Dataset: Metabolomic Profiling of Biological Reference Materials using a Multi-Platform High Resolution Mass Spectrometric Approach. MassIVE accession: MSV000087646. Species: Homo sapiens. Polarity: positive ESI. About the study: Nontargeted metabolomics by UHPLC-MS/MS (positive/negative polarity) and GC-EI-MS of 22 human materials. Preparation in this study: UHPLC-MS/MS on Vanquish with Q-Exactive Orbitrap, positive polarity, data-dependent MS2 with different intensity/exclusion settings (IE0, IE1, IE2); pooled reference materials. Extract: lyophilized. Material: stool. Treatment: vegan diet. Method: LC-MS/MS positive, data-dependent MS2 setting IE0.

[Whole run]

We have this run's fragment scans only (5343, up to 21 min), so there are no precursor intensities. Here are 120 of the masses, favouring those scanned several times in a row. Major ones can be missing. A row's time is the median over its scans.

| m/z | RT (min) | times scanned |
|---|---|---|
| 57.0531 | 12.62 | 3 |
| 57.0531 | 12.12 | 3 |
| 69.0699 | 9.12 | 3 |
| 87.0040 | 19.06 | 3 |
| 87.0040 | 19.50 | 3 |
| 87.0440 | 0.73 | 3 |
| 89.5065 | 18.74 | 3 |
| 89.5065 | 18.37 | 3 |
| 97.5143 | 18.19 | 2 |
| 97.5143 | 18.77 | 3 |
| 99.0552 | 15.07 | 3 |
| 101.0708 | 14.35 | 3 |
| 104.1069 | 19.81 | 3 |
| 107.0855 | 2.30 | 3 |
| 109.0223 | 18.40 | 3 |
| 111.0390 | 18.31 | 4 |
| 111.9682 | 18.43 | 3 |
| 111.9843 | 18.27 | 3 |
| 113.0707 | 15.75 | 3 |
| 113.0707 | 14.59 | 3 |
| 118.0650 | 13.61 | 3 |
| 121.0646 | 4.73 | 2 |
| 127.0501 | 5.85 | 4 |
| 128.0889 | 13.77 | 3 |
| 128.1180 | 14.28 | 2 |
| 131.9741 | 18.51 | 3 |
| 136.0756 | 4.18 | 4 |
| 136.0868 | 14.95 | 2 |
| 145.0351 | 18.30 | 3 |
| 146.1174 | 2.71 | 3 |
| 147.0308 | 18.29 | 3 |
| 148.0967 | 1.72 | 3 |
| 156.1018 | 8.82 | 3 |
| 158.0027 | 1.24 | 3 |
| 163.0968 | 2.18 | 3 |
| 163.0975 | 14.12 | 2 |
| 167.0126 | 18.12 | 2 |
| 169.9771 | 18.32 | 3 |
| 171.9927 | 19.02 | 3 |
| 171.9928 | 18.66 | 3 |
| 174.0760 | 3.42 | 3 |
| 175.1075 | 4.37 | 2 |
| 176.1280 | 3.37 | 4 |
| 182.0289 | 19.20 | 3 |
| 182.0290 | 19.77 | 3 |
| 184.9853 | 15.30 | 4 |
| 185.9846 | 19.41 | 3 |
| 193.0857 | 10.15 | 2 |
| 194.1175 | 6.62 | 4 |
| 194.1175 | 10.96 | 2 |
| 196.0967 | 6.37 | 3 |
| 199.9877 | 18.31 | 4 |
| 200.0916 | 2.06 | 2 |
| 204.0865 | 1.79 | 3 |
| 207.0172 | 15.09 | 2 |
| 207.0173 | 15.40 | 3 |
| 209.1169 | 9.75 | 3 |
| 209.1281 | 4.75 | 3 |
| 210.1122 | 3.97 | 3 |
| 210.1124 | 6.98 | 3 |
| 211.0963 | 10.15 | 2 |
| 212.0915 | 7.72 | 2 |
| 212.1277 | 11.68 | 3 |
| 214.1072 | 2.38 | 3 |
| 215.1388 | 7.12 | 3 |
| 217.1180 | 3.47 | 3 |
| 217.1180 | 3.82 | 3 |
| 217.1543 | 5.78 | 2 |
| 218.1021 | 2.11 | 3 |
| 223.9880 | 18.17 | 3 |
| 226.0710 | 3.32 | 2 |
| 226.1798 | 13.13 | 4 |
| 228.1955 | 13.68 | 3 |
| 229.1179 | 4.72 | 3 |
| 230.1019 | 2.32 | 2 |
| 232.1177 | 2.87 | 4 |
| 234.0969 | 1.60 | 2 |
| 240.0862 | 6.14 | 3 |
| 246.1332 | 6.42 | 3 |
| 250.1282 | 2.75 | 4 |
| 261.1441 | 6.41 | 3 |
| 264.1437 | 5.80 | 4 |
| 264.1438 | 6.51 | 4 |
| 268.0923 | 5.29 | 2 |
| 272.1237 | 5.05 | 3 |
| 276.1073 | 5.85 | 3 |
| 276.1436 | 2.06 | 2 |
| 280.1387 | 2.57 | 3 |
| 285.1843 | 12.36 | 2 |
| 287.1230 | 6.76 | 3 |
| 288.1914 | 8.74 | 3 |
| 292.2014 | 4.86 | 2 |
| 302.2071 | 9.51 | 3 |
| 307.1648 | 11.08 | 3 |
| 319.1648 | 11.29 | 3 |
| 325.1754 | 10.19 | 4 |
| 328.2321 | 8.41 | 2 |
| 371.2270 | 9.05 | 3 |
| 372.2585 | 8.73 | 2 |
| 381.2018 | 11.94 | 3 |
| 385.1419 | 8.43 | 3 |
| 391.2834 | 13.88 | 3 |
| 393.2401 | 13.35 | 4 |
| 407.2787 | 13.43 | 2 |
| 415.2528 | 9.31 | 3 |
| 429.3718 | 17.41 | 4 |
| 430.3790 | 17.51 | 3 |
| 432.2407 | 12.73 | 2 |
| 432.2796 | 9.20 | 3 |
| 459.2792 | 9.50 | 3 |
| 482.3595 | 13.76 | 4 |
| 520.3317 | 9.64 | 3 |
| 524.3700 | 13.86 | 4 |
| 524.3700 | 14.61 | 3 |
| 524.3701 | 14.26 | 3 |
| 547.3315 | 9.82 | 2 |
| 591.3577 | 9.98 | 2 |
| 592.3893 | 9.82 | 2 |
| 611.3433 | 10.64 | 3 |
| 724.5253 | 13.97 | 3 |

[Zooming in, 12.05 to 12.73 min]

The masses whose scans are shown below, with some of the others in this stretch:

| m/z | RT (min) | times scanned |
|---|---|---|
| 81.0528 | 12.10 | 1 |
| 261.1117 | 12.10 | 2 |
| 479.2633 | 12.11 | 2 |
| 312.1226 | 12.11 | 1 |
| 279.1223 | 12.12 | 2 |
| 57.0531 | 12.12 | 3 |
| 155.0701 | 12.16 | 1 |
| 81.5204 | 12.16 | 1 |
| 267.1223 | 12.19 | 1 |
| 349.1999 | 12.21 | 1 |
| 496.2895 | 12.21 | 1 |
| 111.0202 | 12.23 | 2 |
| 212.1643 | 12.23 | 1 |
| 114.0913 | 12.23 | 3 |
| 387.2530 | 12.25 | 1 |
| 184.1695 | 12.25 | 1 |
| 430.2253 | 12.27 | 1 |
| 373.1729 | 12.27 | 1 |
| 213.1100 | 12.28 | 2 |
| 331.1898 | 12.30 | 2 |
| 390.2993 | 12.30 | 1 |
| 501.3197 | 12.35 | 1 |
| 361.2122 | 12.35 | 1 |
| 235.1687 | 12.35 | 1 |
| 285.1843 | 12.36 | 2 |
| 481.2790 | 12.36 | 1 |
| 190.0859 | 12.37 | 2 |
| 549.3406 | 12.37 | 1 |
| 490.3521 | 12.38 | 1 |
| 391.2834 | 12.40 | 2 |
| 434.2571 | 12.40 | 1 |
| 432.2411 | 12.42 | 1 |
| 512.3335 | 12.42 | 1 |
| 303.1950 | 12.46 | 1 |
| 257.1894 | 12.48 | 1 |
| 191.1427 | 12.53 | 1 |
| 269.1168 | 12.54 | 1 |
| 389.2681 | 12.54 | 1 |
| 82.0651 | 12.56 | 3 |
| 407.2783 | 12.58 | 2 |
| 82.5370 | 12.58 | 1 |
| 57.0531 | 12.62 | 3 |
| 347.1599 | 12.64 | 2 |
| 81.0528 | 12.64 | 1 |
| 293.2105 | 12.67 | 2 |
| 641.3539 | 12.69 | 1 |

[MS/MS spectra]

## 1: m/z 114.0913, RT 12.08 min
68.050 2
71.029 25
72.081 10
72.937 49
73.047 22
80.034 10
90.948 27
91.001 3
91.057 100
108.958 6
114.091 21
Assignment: Composition C6H12NO+; not identified further. Another ion of the same compound would help confirm this. Much of the strong signal is not assigned to this ion.

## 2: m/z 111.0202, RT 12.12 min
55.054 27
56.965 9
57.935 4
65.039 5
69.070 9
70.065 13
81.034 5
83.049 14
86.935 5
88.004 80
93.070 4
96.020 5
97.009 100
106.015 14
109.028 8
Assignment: Not annotated.

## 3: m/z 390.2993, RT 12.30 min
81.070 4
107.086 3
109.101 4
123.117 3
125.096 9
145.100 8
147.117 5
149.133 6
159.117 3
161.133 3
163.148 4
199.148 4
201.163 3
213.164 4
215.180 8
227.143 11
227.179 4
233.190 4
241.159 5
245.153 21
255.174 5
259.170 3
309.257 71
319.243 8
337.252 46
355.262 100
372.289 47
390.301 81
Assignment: Level 3: related to the [M+H]+ ion of 12-Ketolithocholic acid, CC(CCC(=O)O)C1CCC2C3CCC4CC(O)CCC4(C)C3CC(=O)C12C, with +HN -O (-0.9840 Da). So [M+H]+ of C24H39NO3. The formula is firmer than the structure.
Peaks:
  m/z 81.070 C6H9+
  m/z 107.086 C8H11+
  m/z 109.101 C8H13+
  m/z 145.100 C11H13+
  m/z 147.117 C11H15+
  m/z 149.133 C11H17+
  m/z 159.117 C12H15+
  m/z 161.133 C12H17+
  m/z 163.148 C12H19+
  m/z 199.148 C15H19+ (loss of C9H21NO3)
  m/z 201.163 C15H21+ (loss of C9H19NO3)
  m/z 213.164 C16H21+ (loss of C8H19NO3)
  m/z 215.180 C16H23+ (loss of C8H17NO3)
  m/z 227.179 C17H23+ (loss of C7H17NO3)
  m/z 245.153 C16H21O2+ (loss of C8H19NO)
  m/z 259.170 C17H23O2+ (loss of C7H17NO)
  m/z 309.257 C23H33+
  m/z 319.243 C24H31+
  m/z 337.252 C24H33O+ (loss of 2 H2O + NH3)
  m/z 355.262 C24H35O2+ (loss of H2O + NH3)
  m/z 372.289 C24H38NO2+ (loss of H2O)
  m/z 390.301 precursor

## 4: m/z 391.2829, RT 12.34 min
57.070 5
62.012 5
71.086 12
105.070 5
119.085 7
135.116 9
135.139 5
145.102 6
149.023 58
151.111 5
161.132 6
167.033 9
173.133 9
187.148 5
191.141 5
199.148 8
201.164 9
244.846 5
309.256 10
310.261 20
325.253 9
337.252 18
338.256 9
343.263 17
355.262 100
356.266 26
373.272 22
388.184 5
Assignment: Tentative composition C24H39O4+. Likely class: Steroids and steroid derivatives.
Peaks:
  m/z 57.070 C4H9+
  m/z 71.086 C5H11+
  m/z 105.070 C8H9+
  m/z 119.085 C9H11+
  m/z 135.116 C10H15+
  m/z 145.102 C11H13+
  m/z 149.023 C8H5O3+
  m/z 151.111 C10H15O+
  m/z 161.132 C12H17+
  m/z 167.033 C8H7O4+
  m/z 173.133 C13H17+
  m/z 187.148 C14H19+
  m/z 199.148 C15H19+ (loss of C9H20O4)
  m/z 201.164 C15H21+ (loss of C9H18O4)
  m/z 309.256 C23H33+
  m/z 325.253 C23H33O+
  m/z 337.252 C24H33O+ (loss of 3 H2O)
  m/z 343.263 C23H35O2+ (loss of CH4O2)
  m/z 355.262 C24H35O2+ (loss of 2 H2O)

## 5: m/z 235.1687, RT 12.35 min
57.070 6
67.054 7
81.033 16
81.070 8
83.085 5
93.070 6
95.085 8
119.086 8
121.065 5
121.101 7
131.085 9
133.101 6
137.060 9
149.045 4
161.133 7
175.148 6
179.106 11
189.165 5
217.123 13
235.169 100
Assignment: Composition C15H23O2+; not identified further.
Peaks:
  m/z 57.070 C4H9+ (loss of C11H14O2)
  m/z 67.054 C5H7+ (loss of C10H16O2)
  m/z 81.033 C5H5O+ (loss of C10H18O)
  m/z 81.070 C6H9+ (loss of C9H14O2)
  m/z 83.085 C6H11+ (loss of C9H12O2)
  m/z 93.070 C7H9+ (loss of C8H14O2)
  m/z 95.085 C7H11+ (loss of C8H12O2)
  m/z 119.086 C9H11+ (loss of C6H12O2)
  m/z 121.065 C8H9O+ (loss of C7H14O)
  m/z 121.101 C9H13+ (loss of C6H10O2)
  m/z 131.085 C10H11+ (loss of C5H12O2)
  m/z 133.101 C10H13+ (loss of C5H10O2)
  m/z 137.060 C8H9O2+ (loss of C7H14)
  m/z 161.133 C12H17+ (loss of C3H6O2)
  m/z 175.148 C13H19+ (loss of C2H4O2)
  m/z 179.106 C11H15O2+ (loss of C4H8)
  m/z 235.169 precursor

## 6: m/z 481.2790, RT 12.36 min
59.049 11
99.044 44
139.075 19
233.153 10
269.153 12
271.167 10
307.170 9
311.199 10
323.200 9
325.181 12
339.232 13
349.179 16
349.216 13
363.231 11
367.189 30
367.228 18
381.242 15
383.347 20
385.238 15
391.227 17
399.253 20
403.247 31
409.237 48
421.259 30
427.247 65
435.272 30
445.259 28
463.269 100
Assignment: Composition C26H41O8+; not identified further.
Peaks:
  m/z 59.049 C3H7O+
  m/z 99.044 C5H7O2+
  m/z 139.075 C8H11O2+
  m/z 233.153 C15H21O2+
  m/z 339.232 C23H31O2+
  m/z 349.179 C23H25O3+
  m/z 349.216 C24H29O2+
  m/z 363.231 C25H31O2+
  m/z 367.189 C23H27O4+
  m/z 367.228 C24H31O3+
  m/z 381.242 C25H33O3+
  m/z 385.238 C24H33O4+
  m/z 391.227 C26H31O3+
  m/z 399.253 C25H35O4+
  m/z 403.247 C24H35O5+ (loss of C2H6O3)
  m/z 409.237 C26H33O4+
  m/z 421.259 C24H37O6+ (loss of C2H4O2)
  m/z 427.247 C26H35O5+ (loss of 3 H2O)
  m/z 445.259 C26H37O6+ (loss of 2 H2O)
  m/z 463.269 C26H39O7+ (loss of H2O)

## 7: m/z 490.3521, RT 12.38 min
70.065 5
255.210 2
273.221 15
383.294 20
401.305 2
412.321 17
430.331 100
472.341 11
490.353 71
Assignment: Composition C29H48NO5+; not identified further. Likely class: Steroids and steroid derivatives.
Peaks:
  m/z 70.065 C4H8N+
  m/z 273.221 C19H29O+
  m/z 383.294 C26H39O2+ (loss of C3H9NO3)
  m/z 412.321 C27H42NO2+ (loss of C2H6O3)
  m/z 430.331 C27H44NO3+ (loss of C2H4O2)
  m/z 472.341 C29H46NO4+ (loss of H2O)
  m/z 490.353 precursor

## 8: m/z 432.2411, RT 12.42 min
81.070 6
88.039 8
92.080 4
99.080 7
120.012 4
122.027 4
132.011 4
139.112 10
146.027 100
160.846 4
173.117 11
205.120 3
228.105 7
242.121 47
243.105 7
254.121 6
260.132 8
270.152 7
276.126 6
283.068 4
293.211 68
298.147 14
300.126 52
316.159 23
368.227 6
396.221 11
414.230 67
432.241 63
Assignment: Ion C21H38NO6S+, likely [M+H]+ of C21H37NO6S; structure open.
Peaks:
  m/z 81.070 C6H9+
  m/z 88.039 C3H6NO2+
  m/z 99.080 C6H11O+
  m/z 132.011 C4H6NO2S+
  m/z 139.112 C9H15O+
  m/z 146.027 C5H8NO2S+
  m/z 173.117 C9H17O3+
  m/z 228.105 C11H18NO2S+
  m/z 242.121 C12H20NO2S+ (loss of C9H18O4)
  m/z 243.105 C12H19O3S+ (loss of C9H19NO3)
  m/z 254.121 C13H20NO2S+ (loss of C8H18O4)
  m/z 260.132 C12H22NO3S+ (loss of C9H16O3)
  m/z 270.152 C14H24NO2S+ (loss of C7H14O4)
  m/z 276.126 C12H22NO4S+ (loss of C9H16O2)
  m/z 293.211 C18H29O3+ (loss of C3H9NO3S)
  m/z 298.147 C15H24NO3S+ (loss of C6H14O3)
  m/z 300.126 C14H22NO4S+ (loss of C7H16O2)
  m/z 396.221 C21H34NO4S+ (loss of 2 H2O)
  m/z 414.230 C21H36NO5S+ (loss of H2O)
  m/z 432.241 precursor

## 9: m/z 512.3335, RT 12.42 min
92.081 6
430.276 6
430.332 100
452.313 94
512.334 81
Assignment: Composition C29H47NNaO5+; not identified further.
Peaks:
  m/z 430.332 C27H44NO3+ (loss of C2H3NaO2)
  m/z 452.313 C27H43NNaO3+ (loss of C2H4O2)
  m/z 512.334 precursor

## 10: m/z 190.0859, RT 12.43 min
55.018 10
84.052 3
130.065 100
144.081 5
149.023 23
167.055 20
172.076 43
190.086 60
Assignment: [M+H]+ of C11H11NO2; best candidate, uncertain: Indole-3-propionic acid, O=C(O)CCc1c[nH]c2ccccc12. Likely class: Indoles and derivatives.
Structure candidates for C11H11NO2 [M+H]+, most likely first:
  Indole-3-propionic acid, O=C(O)CCc1c[nH]c2ccccc12, p=0.61
  something else, p=0.39
Peaks:
  m/z 55.018 C3H3O+ (loss of C8H9NO)
  m/z 130.065 C9H8N+ (loss of C2H4O2)
  m/z 144.081 C10H10N+ (loss of CH2O2)
  m/z 172.076 C11H10NO+ (loss of H2O)
  m/z 190.086 precursor

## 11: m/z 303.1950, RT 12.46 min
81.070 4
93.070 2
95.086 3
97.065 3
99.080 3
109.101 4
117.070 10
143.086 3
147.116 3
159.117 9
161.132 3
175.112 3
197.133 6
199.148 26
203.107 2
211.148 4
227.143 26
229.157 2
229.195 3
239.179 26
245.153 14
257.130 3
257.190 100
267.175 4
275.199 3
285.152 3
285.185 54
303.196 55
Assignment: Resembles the [M+H-H2O]+ spectrum of 9-hydroxy-7-(2-hydroxypropan-2-yl)-1,4a-dimethyl-2,3,4,9,10,10a-hexahydrophenanthrene-1-carboxylic acid (CC(C)(O)c1ccc2c(c1)C(O)CC1C(C)(C(=O)O)CCCC21C, m/z 315.1955); the precursor differs by -C. Ion formula C19H27O3+. The link is tentative.
Peaks:
  m/z 95.086 C7H11+
  m/z 143.086 C11H11+ (loss of C8H16O3)
  m/z 159.117 C12H15+ (loss of C7H12O3)
  m/z 175.112 C12H15O+ (loss of C7H12O2)
  m/z 197.133 C15H17+ (loss of C4H10O3)
  m/z 199.148 C15H19+ (loss of C4H8O3)
  m/z 211.148 C16H19+ (loss of C3H8O3)
  m/z 239.179 C18H23+ (loss of CH2O2 + H2O)
  m/z 257.190 C18H25O+ (loss of CH2O2)
  m/z 267.175 C19H23O+ (loss of 2 H2O)
  m/z 285.185 C19H25O2+ (loss of H2O)
  m/z 303.196 precursor

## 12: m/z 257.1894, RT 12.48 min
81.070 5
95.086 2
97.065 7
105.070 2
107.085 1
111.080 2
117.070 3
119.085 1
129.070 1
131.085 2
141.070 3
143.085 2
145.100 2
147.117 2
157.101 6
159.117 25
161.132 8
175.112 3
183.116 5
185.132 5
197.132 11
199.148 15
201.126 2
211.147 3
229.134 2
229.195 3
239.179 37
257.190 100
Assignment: Composition C18H25O+; not identified further.
Peaks:
  m/z 81.070 C6H9+ (loss of C12H16O)
  m/z 95.086 C7H11+ (loss of C11H14O)
  m/z 97.065 C6H9O+ (loss of C12H16)
  m/z 105.070 C8H9+ (loss of C10H16O)
  m/z 111.080 C7H11O+ (loss of C11H14)
  m/z 117.070 C9H9+ (loss of C9H16O)
  m/z 131.085 C10H11+ (loss of C8H14O)
  m/z 141.070 C11H9+ (loss of C7H16O)
  m/z 143.085 C11H11+ (loss of C7H14O)
  m/z 145.100 C11H13+ (loss of C7H12O)
  m/z 147.117 C11H15+ (loss of C7H10O)
  m/z 157.101 C12H13+ (loss of C6H12O)
  m/z 159.117 C12H15+ (loss of C6H10O)
  m/z 161.132 C12H17+ (loss of C6H8O)
  m/z 175.112 C12H15O+ (loss of C6H10)
  m/z 183.116 C14H15+ (loss of C4H10O)
  m/z 185.132 C14H17+ (loss of C4H8O)
  m/z 197.132 C15H17+ (loss of C3H8O)
  m/z 199.148 C15H19+ (loss of C3H6O)
  m/z 229.195 C17H25+ (loss of CO)
  m/z 239.179 C18H23+ (loss of H2O)
  m/z 257.190 precursor

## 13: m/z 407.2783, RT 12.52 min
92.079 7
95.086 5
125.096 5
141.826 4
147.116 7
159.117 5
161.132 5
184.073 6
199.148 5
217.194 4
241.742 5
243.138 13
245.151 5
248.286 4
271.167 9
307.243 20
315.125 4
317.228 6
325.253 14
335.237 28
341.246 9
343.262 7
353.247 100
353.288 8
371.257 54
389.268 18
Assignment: Tentative: 3-alpha-7-beta-12-keto (C24H38O5, [M+H]+), C1(O)CCC2(C)C(C1)CC(O)C1C2CC(=O)C2(C)C(C(C)CCC(=O)O)CCC12, or a close isomer. The spectrum does not separate it from 7-Ketodeoxycholic acid (CC(CCC(=O)O)C1CCC2C3C(=O)CC4CC(O)CCC4(C)C3CC(O)C12C). Belongs to Lipids and lipid-like molecules > Steroids and steroid derivatives.
Peaks:
  m/z 95.086 C7H11+
  m/z 147.116 C11H15+
  m/z 159.117 C12H15+
  m/z 161.132 C12H17+
  m/z 199.148 C15H19+
  m/z 307.243 C23H31+
  m/z 325.253 C23H33O+
  m/z 335.237 C24H31O+
  m/z 343.262 C23H35O2+ (loss of CH2O2 + H2O)
  m/z 353.247 C24H33O2+ (loss of 3 H2O)
  m/z 371.257 C24H35O3+ (loss of 2 H2O)
  m/z 389.268 C24H37O4+ (loss of H2O)

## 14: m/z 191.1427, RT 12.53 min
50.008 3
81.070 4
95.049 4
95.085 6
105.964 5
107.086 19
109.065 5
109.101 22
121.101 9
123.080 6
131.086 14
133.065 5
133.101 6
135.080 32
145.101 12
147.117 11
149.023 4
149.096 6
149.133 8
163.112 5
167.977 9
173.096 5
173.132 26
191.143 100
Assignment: Composition C13H19O+; not identified further.
Structure candidates for C13H18O [M+H]+, most likely first:
  4-(2,6,6-trimethylcyclohex-2-en-1-ylidene)but-3-en-2-one, CC(=O)C=C=C1C(C)=CCCC1(C)C, p=0.23
  4-(6,6-dimethyl-2-bicyclo[3.1.1]hept-2-enyl)but-3-en-2-one, CC(=O)C=CC1=CCC2CC1C2(C)C, p=0.08
  something else, p=0.69
Peaks:
  m/z 81.070 C6H9+ (loss of C7H10O)
  m/z 95.049 C6H7O+ (loss of C7H12)
  m/z 95.085 C7H11+ (loss of C6H8O)
  m/z 107.086 C8H11+ (loss of C5H8O)
  m/z 109.065 C7H9O+ (loss of C6H10)
  m/z 109.101 C8H13+ (loss of C5H6O)
  m/z 121.101 C9H13+ (loss of C4H6O)
  m/z 123.080 C8H11O+ (loss of C5H8)
  m/z 131.086 C10H11+ (loss of C3H8O)
  m/z 133.065 C9H9O+ (loss of C4H10)
  m/z 133.101 C10H13+ (loss of C3H6O)
  m/z 135.080 C9H11O+ (loss of C4H8)
  m/z 145.101 C11H13+ (loss of C2H6O)
  m/z 147.117 C11H15+ (loss of C2H4O)
  m/z 149.096 C10H13O+ (loss of C3H6)
  m/z 149.133 C11H17+ (loss of C2H2O)
  m/z 163.112 C11H15O+ (loss of C2H4)
  m/z 173.132 C13H17+ (loss of H2O)
  m/z 191.143 precursor

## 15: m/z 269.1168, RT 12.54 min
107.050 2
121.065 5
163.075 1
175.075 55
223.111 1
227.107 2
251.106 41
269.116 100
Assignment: Composition C17H17O3+; not identified further.
Peaks:
  m/z 121.065 C8H9O+ (loss of C9H8O2)
  m/z 175.075 C11H11O2+ (loss of C6H6O)
  m/z 251.106 C17H15O2+ (loss of H2O)
  m/z 269.116 precursor

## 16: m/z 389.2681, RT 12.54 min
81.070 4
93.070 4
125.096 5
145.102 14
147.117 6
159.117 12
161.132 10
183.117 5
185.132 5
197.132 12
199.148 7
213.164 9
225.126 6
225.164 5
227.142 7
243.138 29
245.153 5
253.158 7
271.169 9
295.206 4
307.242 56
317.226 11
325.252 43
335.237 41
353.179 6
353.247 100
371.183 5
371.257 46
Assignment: Elutes with scan 13, and together they fit one molecule, C24H38O5, as [M+H]+ there and [M+H-H2O]+ here. So this ion is probably C24H37O4+.
Peaks:
  m/z 81.070 C6H9+
  m/z 93.070 C7H9+
  m/z 125.096 C8H13O+
  m/z 145.102 C11H13+
  m/z 147.117 C11H15+
  m/z 159.117 C12H15+
  m/z 161.132 C12H17+
  m/z 183.117 C14H15+
  m/z 185.132 C14H17+
  m/z 197.132 C15H17+ (loss of C9H20O4)
  m/z 199.148 C15H19+ (loss of C9H18O4)
  m/z 213.164 C16H21+ (loss of C8H16O4)
  m/z 225.164 C17H21+ (loss of C7H16O4)
  m/z 227.142 C16H19O+ (loss of C8H18O3)
  m/z 243.138 C16H19O2+ (loss of C8H18O2)
  m/z 245.153 C16H21O2+ (loss of C8H16O2)
  m/z 271.169 C18H23O2+ (loss of C6H14O2)
  m/z 295.206 C21H27O+
  m/z 307.242 C23H31+
  m/z 317.226 C24H29+
  m/z 325.252 C23H33O+ (loss of CH2O2 + H2O)
  m/z 335.237 C24H31O+ (loss of 3 H2O)
  m/z 353.247 C24H33O2+ (loss of 2 H2O)
  m/z 371.257 C24H35O3+ (loss of H2O)

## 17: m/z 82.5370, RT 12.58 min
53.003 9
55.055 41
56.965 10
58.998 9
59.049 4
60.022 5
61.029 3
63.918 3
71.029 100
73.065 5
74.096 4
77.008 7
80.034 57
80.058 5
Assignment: Not annotated.

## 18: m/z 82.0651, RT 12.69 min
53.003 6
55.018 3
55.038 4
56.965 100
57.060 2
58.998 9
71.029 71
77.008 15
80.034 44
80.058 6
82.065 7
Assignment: Composition C5H8N+; not identified further. Another ion of the same compound would help confirm this. Much of the strong signal is not assigned to this ion.

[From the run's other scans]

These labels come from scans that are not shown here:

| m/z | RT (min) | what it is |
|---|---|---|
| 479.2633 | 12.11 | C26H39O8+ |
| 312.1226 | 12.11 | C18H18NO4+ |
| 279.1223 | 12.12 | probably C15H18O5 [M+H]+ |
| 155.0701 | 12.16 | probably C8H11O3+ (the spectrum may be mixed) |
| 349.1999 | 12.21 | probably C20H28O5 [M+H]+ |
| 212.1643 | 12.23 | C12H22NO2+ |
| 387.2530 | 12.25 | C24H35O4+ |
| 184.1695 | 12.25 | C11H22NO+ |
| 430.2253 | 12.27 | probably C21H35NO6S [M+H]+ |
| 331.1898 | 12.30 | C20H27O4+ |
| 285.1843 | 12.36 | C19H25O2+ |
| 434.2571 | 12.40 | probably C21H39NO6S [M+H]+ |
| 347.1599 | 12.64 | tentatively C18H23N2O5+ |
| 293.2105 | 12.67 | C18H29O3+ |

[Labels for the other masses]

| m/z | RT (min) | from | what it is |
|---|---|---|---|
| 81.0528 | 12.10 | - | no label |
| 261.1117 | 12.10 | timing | probably [M+H-H2O]+ of the molecule that gives 279.1223 (C15H18O5) |
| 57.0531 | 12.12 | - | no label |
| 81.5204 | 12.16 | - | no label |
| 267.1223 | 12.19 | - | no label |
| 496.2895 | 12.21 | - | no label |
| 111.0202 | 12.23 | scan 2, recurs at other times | no label (perhaps background, or a peak's tail) |
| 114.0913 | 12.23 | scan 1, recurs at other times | probably C6H12NO+ (the spectrum may be mixed) (perhaps background, or a peak's tail) |
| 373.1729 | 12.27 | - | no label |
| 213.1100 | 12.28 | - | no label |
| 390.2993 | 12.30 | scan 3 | probably C24H39NO3 [M+H]+ |
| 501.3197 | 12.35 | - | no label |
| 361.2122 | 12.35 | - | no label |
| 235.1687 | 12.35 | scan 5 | C15H23O2+ |
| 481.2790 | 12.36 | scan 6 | C26H41O8+ |
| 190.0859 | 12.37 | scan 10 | tentatively Indole-3-propionic acid, C11H11NO2 [M+H]+ |
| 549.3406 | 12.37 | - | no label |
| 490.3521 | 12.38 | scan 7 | C29H48NO5+ |
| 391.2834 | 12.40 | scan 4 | tentatively C24H39O4+ |
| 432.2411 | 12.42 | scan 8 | probably C21H37NO6S [M+H]+ |
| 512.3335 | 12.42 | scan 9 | C29H47NNaO5+ |
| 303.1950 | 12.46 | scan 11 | C19H27O3+ |
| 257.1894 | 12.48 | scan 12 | C18H25O+ |
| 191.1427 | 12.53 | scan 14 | C13H19O+ |
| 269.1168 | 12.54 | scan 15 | C17H17O3+ |
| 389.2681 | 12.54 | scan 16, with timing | probably [M+H-H2O]+ of the molecule that gives 407.2783 (tentatively 3-alpha-7-beta-12-keto or an isomer) |
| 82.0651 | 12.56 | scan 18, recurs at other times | probably C5H8N+ (the spectrum may be mixed) (perhaps background, or a peak's tail) |
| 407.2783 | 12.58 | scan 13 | tentatively 3-alpha-7-beta-12-keto or an isomer, C24H38O5 [M+H]+ |
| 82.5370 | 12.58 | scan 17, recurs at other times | no label (perhaps background, or a peak's tail) |
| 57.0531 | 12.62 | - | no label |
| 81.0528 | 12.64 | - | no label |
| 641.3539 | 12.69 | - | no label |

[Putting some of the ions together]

- At 12.12 min, 2 masses probably come from one molecule, C15H18O5: 279.1223 [M+H]+ and 261.1117 [M+H-H2O]+.
- At 12.58 min, 2 masses probably come from one molecule, tentatively 3-alpha-7-beta-12-keto or an isomer (C24H38O5): 407.2783 [M+H]+ and 389.2681 [M+H-H2O]+.